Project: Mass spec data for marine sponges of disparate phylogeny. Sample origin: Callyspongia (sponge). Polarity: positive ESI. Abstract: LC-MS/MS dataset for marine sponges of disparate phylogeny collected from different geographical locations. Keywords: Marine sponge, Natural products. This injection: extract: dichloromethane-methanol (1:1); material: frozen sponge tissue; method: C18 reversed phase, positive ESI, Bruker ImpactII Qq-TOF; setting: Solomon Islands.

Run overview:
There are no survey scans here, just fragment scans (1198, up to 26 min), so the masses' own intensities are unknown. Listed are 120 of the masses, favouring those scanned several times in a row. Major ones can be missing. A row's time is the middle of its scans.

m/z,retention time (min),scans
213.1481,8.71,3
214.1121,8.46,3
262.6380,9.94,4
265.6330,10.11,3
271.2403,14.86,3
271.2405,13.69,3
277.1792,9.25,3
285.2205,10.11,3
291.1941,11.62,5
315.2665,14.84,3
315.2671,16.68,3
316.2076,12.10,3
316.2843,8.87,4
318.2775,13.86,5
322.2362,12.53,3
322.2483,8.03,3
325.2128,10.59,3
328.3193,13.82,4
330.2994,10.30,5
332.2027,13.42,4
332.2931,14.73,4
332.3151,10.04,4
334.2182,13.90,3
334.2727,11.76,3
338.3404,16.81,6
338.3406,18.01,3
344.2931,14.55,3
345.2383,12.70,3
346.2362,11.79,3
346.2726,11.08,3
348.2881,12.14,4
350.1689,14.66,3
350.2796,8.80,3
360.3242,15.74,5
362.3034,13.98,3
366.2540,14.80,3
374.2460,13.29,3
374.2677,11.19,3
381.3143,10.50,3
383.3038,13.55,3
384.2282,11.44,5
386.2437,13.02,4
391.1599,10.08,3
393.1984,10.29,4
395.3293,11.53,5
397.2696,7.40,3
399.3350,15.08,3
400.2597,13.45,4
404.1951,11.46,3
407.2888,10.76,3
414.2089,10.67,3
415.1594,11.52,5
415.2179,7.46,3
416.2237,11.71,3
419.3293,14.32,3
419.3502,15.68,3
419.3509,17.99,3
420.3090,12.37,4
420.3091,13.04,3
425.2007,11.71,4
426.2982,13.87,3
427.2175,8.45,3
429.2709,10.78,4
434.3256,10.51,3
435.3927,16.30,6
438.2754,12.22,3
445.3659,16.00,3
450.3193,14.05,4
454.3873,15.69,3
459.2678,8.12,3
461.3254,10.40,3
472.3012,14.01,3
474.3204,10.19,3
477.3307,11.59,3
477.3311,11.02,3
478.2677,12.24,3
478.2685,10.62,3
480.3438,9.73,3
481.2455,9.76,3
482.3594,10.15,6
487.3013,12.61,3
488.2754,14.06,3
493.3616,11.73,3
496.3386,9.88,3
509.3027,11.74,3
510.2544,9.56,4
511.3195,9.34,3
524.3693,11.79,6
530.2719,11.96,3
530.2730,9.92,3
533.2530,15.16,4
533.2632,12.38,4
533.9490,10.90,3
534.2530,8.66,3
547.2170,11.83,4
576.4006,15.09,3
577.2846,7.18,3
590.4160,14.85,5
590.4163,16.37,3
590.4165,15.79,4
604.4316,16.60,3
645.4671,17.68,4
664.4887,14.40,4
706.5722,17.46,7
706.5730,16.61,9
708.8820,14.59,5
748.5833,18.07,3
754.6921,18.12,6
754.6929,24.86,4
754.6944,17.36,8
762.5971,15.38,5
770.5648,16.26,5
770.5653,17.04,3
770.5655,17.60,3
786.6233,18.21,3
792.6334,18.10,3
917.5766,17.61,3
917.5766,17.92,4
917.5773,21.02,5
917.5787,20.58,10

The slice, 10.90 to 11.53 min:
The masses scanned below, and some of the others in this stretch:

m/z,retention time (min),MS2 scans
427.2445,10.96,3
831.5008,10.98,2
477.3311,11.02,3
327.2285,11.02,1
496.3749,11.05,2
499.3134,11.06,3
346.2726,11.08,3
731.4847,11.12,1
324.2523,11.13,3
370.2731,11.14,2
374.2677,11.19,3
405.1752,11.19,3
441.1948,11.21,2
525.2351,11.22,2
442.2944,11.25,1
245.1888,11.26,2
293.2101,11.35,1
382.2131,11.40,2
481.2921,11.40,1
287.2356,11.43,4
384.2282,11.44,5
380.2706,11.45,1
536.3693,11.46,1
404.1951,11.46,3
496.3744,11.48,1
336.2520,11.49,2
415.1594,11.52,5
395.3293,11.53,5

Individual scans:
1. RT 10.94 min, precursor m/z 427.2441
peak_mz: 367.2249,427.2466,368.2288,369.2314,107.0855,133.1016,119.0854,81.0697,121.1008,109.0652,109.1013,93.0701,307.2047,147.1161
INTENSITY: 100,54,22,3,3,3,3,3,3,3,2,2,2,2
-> Level 3: related to the [M+Na]+ ion of 6-acetyloxy-7-ethenyl-1,4a,7-trimethyl-3,4,4b,5,6,8,10,10a-octahydro-2H-phenanthrene-1-carboxylic acid, C=CC1(C)CC2=CCC3C(C)(C(=O)O)CCCC3(C)C2CC1OC(C)=O, with +C2H4O (+44.0262 Da). Formula C24H36O5, [M+Na]+. The link is tentative.
Peaks:
  81.0697 = C6H9+
  93.0701 = C7H9+
  107.0855 = C8H11+
  109.1013 = C8H13+
  119.0854 = C9H11+
  121.1008 = C9H13+
  133.1016 = C10H13+
  147.1161 = C11H15+
  427.2466 = precursor

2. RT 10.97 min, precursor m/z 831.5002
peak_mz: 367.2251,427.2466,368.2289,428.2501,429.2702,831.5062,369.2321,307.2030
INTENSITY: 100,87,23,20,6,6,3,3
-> Appears at about the same time as scan 1, and the two masses fit one molecule, C24H36O5, as [M+Na]+ there and [2M+Na]+ here. The ion is then C48H72NaO10+.
Peaks:
  429.2702 = C19H41O10+
  831.5062 = precursor

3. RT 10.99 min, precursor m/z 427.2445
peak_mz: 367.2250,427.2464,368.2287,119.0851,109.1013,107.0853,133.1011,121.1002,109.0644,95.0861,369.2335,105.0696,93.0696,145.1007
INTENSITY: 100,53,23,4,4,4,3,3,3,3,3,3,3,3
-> Ion formula C24H36NaO5+; adduct and structure open. (p = 0.98) Likely class: Prenol lipids.

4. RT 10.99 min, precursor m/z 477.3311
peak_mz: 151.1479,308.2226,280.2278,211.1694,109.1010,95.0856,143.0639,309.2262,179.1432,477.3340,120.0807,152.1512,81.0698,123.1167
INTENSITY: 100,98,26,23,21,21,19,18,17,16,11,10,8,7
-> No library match. Candidate ion formulas, none certain: C27H45N2O5+ 0.13. Fragments with one fitting formula: 151.1479 C11H19+, 123.1167 C9H15+, 120.0807 C8H10N+, 109.1010 C8H13+, 95.0856 C7H11+, 81.0698 C6H9+.

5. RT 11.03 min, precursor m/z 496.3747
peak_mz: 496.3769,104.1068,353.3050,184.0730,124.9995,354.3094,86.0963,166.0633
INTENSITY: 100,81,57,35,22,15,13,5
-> A weak lead: LPC O-17:0, C25H54NO6P, [M+H]+. (p = 0.67).
Peaks:
  86.0963 = C5H12N+
  104.1068 = C5H14NO+
  124.9995 = C2H6O4P+
  184.0730 = C5H15NO4P+
  353.3050 = C22H41O3+
  496.3769 = precursor

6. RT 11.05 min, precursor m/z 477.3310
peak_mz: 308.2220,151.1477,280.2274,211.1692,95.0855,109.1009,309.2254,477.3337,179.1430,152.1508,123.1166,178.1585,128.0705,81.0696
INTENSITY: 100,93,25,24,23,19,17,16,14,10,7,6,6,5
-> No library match. Candidate ion formulas, none certain: C27H45N2O5+ 0.19. Fragments with one fitting formula: 151.1477 C11H19+, 128.0705 C6H10NO2+, 123.1166 C9H15+, 109.1009 C8H13+, 95.0855 C7H11+, 81.0696 C6H9+.

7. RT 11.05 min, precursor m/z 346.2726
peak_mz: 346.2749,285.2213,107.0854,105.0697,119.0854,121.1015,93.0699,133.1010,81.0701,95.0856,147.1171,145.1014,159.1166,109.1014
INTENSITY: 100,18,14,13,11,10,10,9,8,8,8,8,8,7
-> Ion formula C22H36NO2+; adduct and structure open. (p = 1.00).
Peaks:
  81.0701 = C6H9+
  93.0699 = C7H9+
  95.0856 = C7H11+
  105.0697 = C8H9+
  107.0854 = C8H11+
  109.1014 = C8H13+
  119.0854 = C9H11+
  121.1015 = C9H13+
  133.1010 = C10H13+
  145.1014 = C11H13+
  147.1171 = C11H15+
  159.1166 = C12H15+
  285.2213 = C20H29O+ (C2H7NO lost)
  346.2749 = precursor

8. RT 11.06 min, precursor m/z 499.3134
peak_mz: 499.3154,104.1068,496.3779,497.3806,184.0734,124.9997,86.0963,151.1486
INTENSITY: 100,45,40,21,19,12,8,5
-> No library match. No confident formula. Fragments with one fitting formula: 151.1486 C11H19+, 104.1068 C5H14NO+, 86.0963 C5H12N+. Possible markers: 104.1068 (choline).

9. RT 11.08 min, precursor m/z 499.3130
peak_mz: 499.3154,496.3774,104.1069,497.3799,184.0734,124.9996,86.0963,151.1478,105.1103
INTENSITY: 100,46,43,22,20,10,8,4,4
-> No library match. No confident formula. Fragments with one fitting formula: 151.1478 C11H19+, 104.1069 C5H14NO+, 86.0963 C5H12N+. Possible markers: 104.1069 (choline).

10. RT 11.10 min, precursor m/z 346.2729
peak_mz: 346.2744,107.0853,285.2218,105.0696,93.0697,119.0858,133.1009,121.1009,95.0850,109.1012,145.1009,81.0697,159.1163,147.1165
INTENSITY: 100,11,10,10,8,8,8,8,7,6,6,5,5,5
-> Ion formula C22H36NO2+; adduct and structure open. (p = 1.00).
Peaks:
  81.0697 = C6H9+
  93.0697 = C7H9+
  95.0850 = C7H11+
  105.0696 = C8H9+
  107.0853 = C8H11+
  109.1012 = C8H13+
  119.0858 = C9H11+
  121.1009 = C9H13+
  133.1009 = C10H13+
  145.1009 = C11H13+
  147.1165 = C11H15+
  159.1163 = C12H15+
  285.2218 = C20H29O+ (C2H7NO lost)
  346.2744 = precursor

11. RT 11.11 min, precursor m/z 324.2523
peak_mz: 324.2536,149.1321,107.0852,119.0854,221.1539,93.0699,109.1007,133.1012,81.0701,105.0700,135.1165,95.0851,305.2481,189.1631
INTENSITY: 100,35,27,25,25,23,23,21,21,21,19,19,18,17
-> Ion formula C19H34NO3+; adduct and structure open. (p = 0.98).
Peaks:
  81.0701 = C6H9+
  93.0699 = C7H9+
  95.0851 = C7H11+
  105.0700 = C8H9+
  107.0852 = C8H11+
  109.1007 = C8H13+
  119.0854 = C9H11+
  133.1012 = C10H13+
  135.1165 = C10H15+
  149.1321 = C11H17+
  189.1631 = C14H21+
  221.1539 = C14H21O2+
  324.2536 = precursor

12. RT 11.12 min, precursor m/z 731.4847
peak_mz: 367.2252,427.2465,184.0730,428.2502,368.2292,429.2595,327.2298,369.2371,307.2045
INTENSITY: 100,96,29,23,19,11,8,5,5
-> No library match. Candidate ion formulas, none certain: C39H72O10P+ 0.19.

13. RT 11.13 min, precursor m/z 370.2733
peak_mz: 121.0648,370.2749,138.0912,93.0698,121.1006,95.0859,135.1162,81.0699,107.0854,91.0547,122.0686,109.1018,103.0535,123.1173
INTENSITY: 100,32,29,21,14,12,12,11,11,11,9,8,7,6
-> Likely formula C24H35NO2 ([M+H]+, ion C24H36NO2+). (p = 0.96). Likely class: Phenols.
Peaks:
  81.0699 = C6H9+
  91.0547 = C7H7+
  93.0698 = C7H9+
  95.0859 = C7H11+
  103.0535 = C8H7+
  107.0854 = C8H11+
  109.1018 = C8H13+
  121.0648 = C8H9O+
  121.1006 = C9H13+
  123.1173 = C9H15+
  135.1162 = C10H15+
  138.0912 = C8H12NO+
  370.2749 = precursor

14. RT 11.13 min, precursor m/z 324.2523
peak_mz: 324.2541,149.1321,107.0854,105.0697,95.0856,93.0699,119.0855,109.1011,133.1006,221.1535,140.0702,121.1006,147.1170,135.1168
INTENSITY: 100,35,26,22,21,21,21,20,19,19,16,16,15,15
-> Ion formula C19H34NO3+; adduct and structure open. (p = 0.98).
Peaks:
  93.0699 = C7H9+
  95.0856 = C7H11+
  105.0697 = C8H9+
  107.0854 = C8H11+
  109.1011 = C8H13+
  119.0855 = C9H11+
  121.1006 = C9H13+
  133.1006 = C10H13+
  135.1168 = C10H15+
  140.0702 = C7H10NO2+
  147.1170 = C11H15+
  149.1321 = C11H17+
  221.1535 = C14H21O2+
  324.2541 = precursor

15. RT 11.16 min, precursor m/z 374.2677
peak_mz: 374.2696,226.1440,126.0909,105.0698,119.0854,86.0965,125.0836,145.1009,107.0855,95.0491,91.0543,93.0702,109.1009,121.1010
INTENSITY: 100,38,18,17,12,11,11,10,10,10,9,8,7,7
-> Likely formula C23H35NO3 ([M+H]+, ion C23H36NO3+). (p = 0.85).
Peaks:
  86.0965 = C5H12N+
  91.0543 = C7H7+
  93.0702 = C7H9+
  95.0491 = C6H7O+
  105.0698 = C8H9+
  107.0855 = C8H11+
  109.1009 = C8H13+
  119.0854 = C9H11+
  121.1010 = C9H13+
  126.0909 = C7H12NO+
  145.1009 = C11H13+
  226.1440 = C12H20NO3+
  374.2696 = precursor

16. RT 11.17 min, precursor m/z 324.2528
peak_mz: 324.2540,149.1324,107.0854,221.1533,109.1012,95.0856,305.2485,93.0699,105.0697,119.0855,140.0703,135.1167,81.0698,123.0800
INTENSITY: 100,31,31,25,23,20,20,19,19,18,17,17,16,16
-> Ion formula C19H34NO3+; adduct and structure open. (p = 0.98).
Peaks:
  81.0698 = C6H9+
  93.0699 = C7H9+
  95.0856 = C7H11+
  105.0697 = C8H9+
  107.0854 = C8H11+
  109.1012 = C8H13+
  119.0855 = C9H11+
  123.0800 = C8H11O+
  135.1167 = C10H15+
  140.0703 = C7H10NO2+
  149.1324 = C11H17+
  221.1533 = C14H21O2+
  324.2540 = precursor

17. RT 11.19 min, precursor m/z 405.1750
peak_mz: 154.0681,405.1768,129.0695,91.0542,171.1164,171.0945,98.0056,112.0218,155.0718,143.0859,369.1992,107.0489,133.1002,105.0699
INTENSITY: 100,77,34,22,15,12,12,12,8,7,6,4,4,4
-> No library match. No confident formula. Fragments with one fitting formula: 171.1164 C13H15+, 143.0859 C11H11+, 129.0695 C10H9+, 91.0542 C7H7+. Possible markers: 91.0542 (benzyl or tropylium).

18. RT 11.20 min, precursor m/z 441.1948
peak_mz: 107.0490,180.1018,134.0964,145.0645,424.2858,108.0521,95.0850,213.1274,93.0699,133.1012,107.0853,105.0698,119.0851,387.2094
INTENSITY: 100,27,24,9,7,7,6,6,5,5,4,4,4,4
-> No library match. Candidate ion formulas, none certain: C19H29N4O8+ 0.16. Fragments with one fitting formula: 134.0964 C9H12N+, 107.0490 C7H7O+, 95.0850 C7H11+, 93.0699 C7H9+.

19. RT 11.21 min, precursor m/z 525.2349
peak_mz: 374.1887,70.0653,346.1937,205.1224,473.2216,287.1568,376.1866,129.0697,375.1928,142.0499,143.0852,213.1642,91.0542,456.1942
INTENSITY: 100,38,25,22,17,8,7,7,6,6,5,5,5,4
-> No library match. No confident formula. Fragments with one fitting formula: 143.0852 C11H11+, 142.0499 C6H8NO3+, 129.0697 C10H9+, 70.0653 C4H8N+. Possible markers: 70.0653 (proline immonium).

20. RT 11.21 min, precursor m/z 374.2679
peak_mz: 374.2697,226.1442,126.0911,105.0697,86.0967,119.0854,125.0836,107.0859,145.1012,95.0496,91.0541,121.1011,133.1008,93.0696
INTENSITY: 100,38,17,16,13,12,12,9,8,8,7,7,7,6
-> Likely formula C23H35NO3 ([M+H]+, ion C23H36NO3+). (p = 0.85).
Peaks:
  86.0967 = C5H12N+
  91.0541 = C7H7+
  93.0696 = C7H9+
  95.0496 = C6H7O+
  105.0697 = C8H9+
  107.0859 = C8H11+
  119.0854 = C9H11+
  121.1011 = C9H13+
  126.0911 = C7H12NO+
  133.1008 = C10H13+
  145.1012 = C11H13+
  226.1442 = C12H20NO3+
  374.2697 = precursor

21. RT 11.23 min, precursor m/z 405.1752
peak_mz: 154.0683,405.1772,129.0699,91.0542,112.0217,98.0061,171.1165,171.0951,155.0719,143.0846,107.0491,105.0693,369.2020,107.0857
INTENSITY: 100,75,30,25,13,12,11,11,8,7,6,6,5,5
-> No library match. No confident formula. Fragments with one fitting formula: 171.1165 C13H15+, 143.0846 C11H11+, 129.0699 C10H9+, 107.0491 C7H7O+, 105.0693 C8H9+, 91.0542 C7H7+. Possible markers: 91.0542 (benzyl or tropylium).

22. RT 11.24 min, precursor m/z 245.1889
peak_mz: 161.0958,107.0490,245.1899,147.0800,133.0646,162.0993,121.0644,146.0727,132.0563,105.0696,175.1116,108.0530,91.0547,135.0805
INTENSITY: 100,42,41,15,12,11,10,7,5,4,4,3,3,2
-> Ion formula C17H25O+; adduct and structure open. (p = 0.99).
Peaks:
  105.0696 = C8H9+
  107.0490 = C7H7O+
  121.0644 = C8H9O+
  133.0646 = C9H9O+
  147.0800 = C10H11O+ (C7H14 lost)
  161.0958 = C11H13O+ (C6H12 lost)
  245.1899 = precursor

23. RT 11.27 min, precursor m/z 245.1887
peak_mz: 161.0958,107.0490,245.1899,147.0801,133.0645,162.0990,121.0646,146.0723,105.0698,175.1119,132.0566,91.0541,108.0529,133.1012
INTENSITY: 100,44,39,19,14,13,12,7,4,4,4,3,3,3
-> Ion formula C17H25O+; adduct and structure open. (p = 0.99).
Peaks:
  105.0698 = C8H9+
  107.0490 = C7H7O+
  121.0646 = C8H9O+
  133.0645 = C9H9O+
  147.0801 = C10H11O+ (C7H14 lost)
  161.0958 = C11H13O+ (C6H12 lost)
  175.1119 = C12H15O+ (C5H10 lost)
  245.1899 = precursor

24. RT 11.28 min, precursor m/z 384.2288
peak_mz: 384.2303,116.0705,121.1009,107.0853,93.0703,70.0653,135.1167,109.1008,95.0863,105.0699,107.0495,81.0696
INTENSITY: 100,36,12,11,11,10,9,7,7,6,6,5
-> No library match. Candidate ion formulas, none certain: C20H35NO4P+ 0.14; C19H34N3O3S+ 0.13. Fragments with one fitting formula: 135.1167 C10H15+, 121.1009 C9H13+, 116.0705 C5H10NO2+, 109.1008 C8H13+, 107.0853 C8H11+, 107.0495 C7H7O+, 105.0699 C8H9+, 93.0703 C7H9+, 81.0696 C6H9+, 70.0653 C4H8N+. Possible markers: 70.0653 (proline immonium).

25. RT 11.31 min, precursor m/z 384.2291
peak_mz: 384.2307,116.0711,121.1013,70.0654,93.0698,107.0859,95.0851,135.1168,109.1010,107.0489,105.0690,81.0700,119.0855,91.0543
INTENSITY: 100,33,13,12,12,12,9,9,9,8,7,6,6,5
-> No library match. Candidate ion formulas, none certain: C19H34N3O3S+ 0.51; C20H35NO4P+ 0.11. The first would be C19H33N3O3S as [M+H]+. Under C19H34N3O3S+: fragment formulas: 135.1168 C10H15+, 121.1013 C9H13+, 119.0855 C9H11+, 116.0711 C5H10NO2+, 109.1010 C8H13+, 107.0859 C8H11+, 107.0489 C7H7O+, 105.0690 C8H9+, 95.0851 C7H11+, 93.0698 C7H9+, 91.0543 C7H7+, 81.0700 C6H9+, 70.0654 C4H8N+.

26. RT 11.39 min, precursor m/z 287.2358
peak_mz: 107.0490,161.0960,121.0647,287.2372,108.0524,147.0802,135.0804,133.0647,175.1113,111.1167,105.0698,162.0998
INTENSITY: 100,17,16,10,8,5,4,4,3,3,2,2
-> Ion formula C20H31O+; adduct and structure open. (p = 1.00).
Ranked candidates for C20H30O [M+H]+:
  15% 14-Isopropylpodocarpa-8,11,13-trien-13-ol, CC(C)c1c(O)ccc2c1CCC1C(C)(C)CCCC21C
  5% Ferruginol, CC(C)c1cc2c(cc1O)C1(C)CCCC(C)(C)C1CC2
  80% something else
Peaks:
  107.0490 = C7H7O+
  121.0647 = C8H9O+
  135.0804 = C9H11O+
  147.0802 = C10H11O+
  161.0960 = C11H13O+
  287.2372 = precursor

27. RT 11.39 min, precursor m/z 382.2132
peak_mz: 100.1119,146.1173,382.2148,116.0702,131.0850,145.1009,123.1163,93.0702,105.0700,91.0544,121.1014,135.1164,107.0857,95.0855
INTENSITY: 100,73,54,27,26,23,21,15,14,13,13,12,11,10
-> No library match. Candidate ion formulas, none certain: C20H33NO4P+ 0.48. Fragments with one fitting formula: 146.1173 C7H16NO2+, 145.1009 C11H13+, 135.1164 C10H15+, 131.0850 C10H11+, 123.1163 C9H15+, 121.1014 C9H13+, 116.0702 C5H10NO2+, 107.0857 C8H11+, 105.0700 C8H9+, 100.1119 C6H14N+, 95.0855 C7H11+, 93.0702 C7H9+, 91.0544 C7H7+.

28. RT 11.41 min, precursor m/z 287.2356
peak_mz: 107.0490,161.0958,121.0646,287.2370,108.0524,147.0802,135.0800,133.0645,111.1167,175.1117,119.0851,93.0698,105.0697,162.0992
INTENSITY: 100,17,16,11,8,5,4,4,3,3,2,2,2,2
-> Ion formula C20H31O+; adduct and structure open. (p = 1.00).
Ranked candidates for C20H30O [M+H]+:
  15% 14-Isopropylpodocarpa-8,11,13-trien-13-ol, CC(C)c1c(O)ccc2c1CCC1C(C)(C)CCCC21C
  5% Ferruginol, CC(C)c1cc2c(cc1O)C1(C)CCCC(C)(C)C1CC2
  80% something else
Peaks:
  107.0490 = C7H7O+
  121.0646 = C8H9O+
  135.0800 = C9H11O+
  147.0802 = C10H11O+
  161.0958 = C11H13O+
  287.2370 = precursor

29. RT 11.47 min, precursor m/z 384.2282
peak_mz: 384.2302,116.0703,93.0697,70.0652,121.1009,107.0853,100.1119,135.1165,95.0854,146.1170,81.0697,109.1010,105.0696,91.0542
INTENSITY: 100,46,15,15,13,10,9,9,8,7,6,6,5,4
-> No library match. Candidate ion formulas, none certain: C20H35NO4P+ 0.23. Fragments with one fitting formula: 135.1165 C10H15+, 121.1009 C9H13+, 116.0703 C5H10NO2+, 109.1010 C8H13+, 107.0853 C8H11+, 105.0696 C8H9+, 100.1119 C6H14N+, 95.0854 C7H11+, 93.0697 C7H9+, 91.0542 C7H7+, 81.0697 C6H9+, 70.0652 C4H8N+. Possible markers: 70.0652 (proline immonium).

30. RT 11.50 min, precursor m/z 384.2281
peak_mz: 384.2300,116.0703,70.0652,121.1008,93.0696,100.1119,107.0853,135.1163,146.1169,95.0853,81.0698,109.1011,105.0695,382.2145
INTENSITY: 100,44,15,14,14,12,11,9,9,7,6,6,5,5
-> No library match. Candidate ion formulas, none certain: C20H35NO4P+ 0.17. Fragments with one fitting formula: 135.1163 C10H15+, 121.1008 C9H13+, 116.0703 C5H10NO2+, 109.1011 C8H13+, 107.0853 C8H11+, 105.0695 C8H9+, 100.1119 C6H14N+, 95.0853 C7H11+, 93.0696 C7H9+, 81.0698 C6H9+, 70.0652 C4H8N+. Possible markers: 70.0652 (proline immonium).

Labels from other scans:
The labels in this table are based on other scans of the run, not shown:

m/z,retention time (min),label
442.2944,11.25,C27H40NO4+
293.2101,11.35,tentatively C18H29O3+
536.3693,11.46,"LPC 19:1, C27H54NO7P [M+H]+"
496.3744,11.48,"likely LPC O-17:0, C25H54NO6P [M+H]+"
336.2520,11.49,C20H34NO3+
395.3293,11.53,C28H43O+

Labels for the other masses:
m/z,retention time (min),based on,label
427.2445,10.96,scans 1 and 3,probably C24H36O5 [M+Na]+
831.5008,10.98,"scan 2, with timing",probably [2M+Na]+ of the molecule that gives 427.2445 (C24H36O5)
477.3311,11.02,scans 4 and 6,unknown
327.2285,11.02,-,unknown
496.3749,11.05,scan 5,"tentatively LPC O-17:0, C25H54NO6P [M+H]+"
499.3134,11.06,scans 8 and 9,unknown
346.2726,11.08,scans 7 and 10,C22H36NO2+
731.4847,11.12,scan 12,unknown
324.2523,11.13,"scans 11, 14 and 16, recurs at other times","C19H34NO3+ (perhaps background, or a peak's tail)"
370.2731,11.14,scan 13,probably C24H35NO2 [M+H]+
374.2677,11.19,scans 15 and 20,probably C23H35NO3 [M+H]+
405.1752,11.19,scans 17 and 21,unknown
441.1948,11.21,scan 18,unknown
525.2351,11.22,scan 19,unknown
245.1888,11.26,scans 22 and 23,C17H25O+
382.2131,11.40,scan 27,unknown
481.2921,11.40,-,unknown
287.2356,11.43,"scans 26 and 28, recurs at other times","C20H31O+ (perhaps background, or a peak's tail)"
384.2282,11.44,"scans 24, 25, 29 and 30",unknown
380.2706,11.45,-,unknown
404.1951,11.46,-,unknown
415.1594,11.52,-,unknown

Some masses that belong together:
- At 10.96 min, 2 masses probably come from one molecule, C24H36O5: 427.2445 [M+Na]+ and 831.5008 [2M+Na]+.